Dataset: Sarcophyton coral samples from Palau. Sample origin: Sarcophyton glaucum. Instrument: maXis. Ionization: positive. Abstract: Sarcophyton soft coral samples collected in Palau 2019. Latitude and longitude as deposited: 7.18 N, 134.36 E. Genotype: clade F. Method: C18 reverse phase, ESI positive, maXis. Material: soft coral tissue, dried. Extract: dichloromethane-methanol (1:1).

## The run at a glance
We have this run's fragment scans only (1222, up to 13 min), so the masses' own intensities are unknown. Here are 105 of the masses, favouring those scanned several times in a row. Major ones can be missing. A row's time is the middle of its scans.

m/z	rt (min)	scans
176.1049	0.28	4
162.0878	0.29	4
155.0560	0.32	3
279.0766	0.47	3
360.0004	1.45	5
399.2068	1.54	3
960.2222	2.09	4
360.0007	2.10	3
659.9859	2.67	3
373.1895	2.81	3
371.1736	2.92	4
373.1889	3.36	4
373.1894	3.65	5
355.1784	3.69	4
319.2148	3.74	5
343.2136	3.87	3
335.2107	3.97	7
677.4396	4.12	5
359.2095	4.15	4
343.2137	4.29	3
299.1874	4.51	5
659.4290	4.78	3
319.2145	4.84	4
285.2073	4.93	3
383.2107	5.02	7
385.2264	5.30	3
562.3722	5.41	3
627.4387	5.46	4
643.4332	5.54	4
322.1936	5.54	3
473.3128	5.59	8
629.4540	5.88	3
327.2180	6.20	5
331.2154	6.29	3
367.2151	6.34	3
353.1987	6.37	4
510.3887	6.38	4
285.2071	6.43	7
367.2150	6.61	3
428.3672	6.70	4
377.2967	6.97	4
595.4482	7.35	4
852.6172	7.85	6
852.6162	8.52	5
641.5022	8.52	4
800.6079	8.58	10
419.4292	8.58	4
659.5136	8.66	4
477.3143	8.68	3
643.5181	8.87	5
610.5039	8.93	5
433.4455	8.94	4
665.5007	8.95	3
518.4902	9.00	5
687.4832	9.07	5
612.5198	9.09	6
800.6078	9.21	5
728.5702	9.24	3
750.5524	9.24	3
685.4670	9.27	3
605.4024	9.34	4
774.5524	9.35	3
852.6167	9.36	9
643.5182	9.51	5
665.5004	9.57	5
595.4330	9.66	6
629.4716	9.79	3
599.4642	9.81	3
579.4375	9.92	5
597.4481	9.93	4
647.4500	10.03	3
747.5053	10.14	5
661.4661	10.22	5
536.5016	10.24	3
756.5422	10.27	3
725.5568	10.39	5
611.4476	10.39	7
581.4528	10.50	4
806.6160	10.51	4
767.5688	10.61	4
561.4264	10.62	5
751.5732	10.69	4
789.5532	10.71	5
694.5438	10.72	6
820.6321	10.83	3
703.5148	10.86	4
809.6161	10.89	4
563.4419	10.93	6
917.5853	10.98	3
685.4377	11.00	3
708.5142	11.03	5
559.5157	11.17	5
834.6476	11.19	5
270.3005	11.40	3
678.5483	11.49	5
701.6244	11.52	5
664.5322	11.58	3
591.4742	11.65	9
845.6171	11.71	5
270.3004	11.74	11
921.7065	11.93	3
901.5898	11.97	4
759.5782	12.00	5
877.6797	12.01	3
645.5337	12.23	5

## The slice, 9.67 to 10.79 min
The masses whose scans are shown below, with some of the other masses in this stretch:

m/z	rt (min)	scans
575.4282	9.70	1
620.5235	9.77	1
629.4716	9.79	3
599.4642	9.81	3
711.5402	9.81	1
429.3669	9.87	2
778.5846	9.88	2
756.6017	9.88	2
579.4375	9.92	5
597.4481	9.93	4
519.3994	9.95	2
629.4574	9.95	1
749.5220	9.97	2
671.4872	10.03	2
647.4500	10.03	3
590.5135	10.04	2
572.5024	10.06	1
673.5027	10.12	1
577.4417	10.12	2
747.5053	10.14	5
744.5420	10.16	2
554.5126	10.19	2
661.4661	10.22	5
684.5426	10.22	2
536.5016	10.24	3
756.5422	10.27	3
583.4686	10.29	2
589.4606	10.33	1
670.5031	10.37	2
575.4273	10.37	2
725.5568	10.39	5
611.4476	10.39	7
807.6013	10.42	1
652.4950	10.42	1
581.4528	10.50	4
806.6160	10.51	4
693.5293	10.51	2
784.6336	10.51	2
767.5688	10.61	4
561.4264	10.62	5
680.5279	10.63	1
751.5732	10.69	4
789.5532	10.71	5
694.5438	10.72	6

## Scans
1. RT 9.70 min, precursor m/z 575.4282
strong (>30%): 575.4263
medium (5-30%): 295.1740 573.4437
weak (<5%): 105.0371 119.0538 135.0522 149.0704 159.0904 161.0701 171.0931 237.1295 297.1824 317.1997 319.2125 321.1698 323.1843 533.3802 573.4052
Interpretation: Precursor loses C3H6 to 533.3802.

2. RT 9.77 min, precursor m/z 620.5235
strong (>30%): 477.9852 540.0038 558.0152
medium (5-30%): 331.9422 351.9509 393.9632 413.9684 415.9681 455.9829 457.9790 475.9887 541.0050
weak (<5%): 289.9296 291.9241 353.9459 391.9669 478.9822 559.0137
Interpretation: Reads as inorganic or metal-containing ion. (p = 0.80)

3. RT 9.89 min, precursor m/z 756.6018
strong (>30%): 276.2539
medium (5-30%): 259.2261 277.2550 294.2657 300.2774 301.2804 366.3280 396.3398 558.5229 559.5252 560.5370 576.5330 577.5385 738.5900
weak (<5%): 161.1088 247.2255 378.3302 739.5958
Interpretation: Ion formula probably C43H82NO9+. A better scan would help confirm this. (p = 0.73).
Annotated peaks: 738.5900 C43H80NO8+ (H2O lost); 576.5330 C37H70NO3+; 559.5252 C41H67+; 558.5229 C37H68NO2+; 396.3398 C28H44O+•; 276.2539 C15H34NO3+; 259.2261 C15H31O3+

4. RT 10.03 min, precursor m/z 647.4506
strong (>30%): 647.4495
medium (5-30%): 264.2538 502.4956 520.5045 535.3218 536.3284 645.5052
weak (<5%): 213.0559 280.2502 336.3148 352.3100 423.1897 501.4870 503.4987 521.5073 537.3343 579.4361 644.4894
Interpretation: Ion formula probably C36H64NaO8+. A better scan would help confirm this.

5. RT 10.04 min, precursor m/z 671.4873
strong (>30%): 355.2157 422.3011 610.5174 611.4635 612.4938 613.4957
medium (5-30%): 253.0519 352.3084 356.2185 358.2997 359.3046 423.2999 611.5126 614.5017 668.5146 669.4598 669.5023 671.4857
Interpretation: Likely formula C39H68O7 ([M+Na]+, ion C39H68NaO7+).

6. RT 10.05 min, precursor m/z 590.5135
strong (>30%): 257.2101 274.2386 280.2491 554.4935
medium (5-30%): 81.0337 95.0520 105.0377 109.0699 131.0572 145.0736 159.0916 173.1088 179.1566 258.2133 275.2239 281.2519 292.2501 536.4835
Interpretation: By mass alone: 159.0916 C10H11N2+, 81.0337 C5H5O+.

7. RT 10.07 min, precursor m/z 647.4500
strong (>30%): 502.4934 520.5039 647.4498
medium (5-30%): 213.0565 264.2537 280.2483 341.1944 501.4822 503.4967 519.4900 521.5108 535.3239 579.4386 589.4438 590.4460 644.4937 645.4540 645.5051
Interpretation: Ion formula probably C36H64NaO8+. A better scan would help confirm this. Some main peaks are unassigned, so the spectrum may be mixed.

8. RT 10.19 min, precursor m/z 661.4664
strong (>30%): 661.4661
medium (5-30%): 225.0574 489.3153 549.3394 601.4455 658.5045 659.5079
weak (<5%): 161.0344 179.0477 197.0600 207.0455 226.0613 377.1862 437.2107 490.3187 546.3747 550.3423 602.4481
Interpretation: Ion formula probably C37H66NaO8+.

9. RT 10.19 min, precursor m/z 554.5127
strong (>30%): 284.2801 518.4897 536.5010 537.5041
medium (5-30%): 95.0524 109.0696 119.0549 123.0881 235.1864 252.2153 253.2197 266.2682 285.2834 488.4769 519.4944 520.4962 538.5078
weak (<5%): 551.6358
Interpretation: Precursor loses H2O to 536.5010, 2 H2O to 518.4897.

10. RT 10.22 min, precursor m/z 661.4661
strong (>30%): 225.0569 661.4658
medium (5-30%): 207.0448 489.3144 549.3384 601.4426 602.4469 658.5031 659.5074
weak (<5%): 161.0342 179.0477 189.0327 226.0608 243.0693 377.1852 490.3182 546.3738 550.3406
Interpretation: Ion formula probably C37H66NaO8+.

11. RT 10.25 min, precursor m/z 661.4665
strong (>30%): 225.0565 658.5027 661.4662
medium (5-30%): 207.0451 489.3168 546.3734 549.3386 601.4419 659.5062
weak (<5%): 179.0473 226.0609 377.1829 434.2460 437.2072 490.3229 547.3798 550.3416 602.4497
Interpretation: Ion formula probably C37H66NaO8+.

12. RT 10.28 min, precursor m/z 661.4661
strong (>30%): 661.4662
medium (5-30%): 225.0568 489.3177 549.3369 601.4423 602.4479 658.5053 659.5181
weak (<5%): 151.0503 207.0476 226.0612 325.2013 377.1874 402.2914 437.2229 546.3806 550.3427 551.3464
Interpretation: Ion formula probably C37H66NaO8+.

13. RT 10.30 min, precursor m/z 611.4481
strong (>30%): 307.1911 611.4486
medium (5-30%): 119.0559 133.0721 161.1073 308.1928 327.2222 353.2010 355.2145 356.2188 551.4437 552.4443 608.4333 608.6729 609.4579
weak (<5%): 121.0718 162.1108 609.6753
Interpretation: By mass alone: 161.1073 C10H13N2+.

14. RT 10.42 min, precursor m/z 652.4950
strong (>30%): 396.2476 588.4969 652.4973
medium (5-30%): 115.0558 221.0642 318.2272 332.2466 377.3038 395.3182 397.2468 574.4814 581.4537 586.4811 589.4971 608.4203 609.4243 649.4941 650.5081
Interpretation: Ion formula probably C41H66NO5+.

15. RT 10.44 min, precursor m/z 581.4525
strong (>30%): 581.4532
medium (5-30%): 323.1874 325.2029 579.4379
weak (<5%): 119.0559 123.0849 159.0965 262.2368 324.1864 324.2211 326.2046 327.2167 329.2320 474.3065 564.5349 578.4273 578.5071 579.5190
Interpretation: Ranked ion formulas (unconfirmed): C33H61N2O6+, score 0.08.

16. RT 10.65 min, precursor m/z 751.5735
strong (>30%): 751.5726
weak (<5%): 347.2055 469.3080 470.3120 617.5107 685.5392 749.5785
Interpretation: Ranked ion formulas (unconfirmed): C41H81N2NaO6P+, score 0.38.

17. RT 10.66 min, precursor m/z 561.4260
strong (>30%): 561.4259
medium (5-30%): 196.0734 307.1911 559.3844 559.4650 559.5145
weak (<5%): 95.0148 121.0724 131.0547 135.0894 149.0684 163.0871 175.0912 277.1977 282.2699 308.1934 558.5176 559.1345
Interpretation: Unknown.

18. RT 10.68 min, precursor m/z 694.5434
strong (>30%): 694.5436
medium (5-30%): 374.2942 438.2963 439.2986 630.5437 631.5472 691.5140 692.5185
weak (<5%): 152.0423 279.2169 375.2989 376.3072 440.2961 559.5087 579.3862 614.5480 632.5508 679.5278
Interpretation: Reads as inorganic or metal-containing ion. A better scan would help confirm this. (p = 0.77)

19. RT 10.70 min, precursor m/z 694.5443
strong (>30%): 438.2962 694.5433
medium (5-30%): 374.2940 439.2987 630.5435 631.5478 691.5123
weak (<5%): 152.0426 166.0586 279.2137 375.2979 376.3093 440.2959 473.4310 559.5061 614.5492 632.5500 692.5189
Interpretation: Reads as inorganic or metal-containing ion. A better scan would help confirm this. (p = 0.74)

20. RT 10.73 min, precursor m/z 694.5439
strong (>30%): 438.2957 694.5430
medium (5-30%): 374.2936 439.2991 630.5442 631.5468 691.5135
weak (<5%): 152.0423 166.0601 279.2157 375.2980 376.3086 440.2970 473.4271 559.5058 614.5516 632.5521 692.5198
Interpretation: Reads as inorganic or metal-containing ion. A better scan would help confirm this. (p = 0.78)

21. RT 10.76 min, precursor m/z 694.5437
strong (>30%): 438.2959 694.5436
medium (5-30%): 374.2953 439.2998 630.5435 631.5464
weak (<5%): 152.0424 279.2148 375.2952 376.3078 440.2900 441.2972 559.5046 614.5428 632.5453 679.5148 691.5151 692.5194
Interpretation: Reads as inorganic or metal-containing ion. A better scan would help confirm this. (p = 0.78)

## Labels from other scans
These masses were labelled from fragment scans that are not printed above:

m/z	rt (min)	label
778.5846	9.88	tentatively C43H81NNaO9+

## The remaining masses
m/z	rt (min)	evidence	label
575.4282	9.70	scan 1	unknown
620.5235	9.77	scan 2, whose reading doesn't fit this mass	unknown
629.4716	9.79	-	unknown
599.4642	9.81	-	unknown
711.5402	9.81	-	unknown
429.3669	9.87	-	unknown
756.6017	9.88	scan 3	tentatively C43H82NO9+
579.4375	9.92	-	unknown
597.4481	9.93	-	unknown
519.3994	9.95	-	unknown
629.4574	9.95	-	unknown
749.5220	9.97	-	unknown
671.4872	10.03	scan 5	probably C39H68O7 [M+Na]+
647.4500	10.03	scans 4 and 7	tentatively C36H64NaO8+
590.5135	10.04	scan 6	unknown
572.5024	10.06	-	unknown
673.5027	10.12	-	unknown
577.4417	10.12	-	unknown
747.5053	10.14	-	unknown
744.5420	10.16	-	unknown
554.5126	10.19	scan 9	unknown
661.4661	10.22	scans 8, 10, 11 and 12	tentatively C37H66NaO8+
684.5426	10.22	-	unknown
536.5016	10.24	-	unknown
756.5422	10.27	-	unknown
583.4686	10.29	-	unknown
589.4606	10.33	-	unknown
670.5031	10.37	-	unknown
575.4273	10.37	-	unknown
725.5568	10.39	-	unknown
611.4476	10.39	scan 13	unknown
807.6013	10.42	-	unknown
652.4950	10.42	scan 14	tentatively C41H66NO5+
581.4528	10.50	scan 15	unknown
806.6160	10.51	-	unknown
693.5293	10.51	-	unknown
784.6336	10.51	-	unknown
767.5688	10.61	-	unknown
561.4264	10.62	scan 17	unknown
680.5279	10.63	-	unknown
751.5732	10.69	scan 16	unknown
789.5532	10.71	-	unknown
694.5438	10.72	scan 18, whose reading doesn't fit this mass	unknown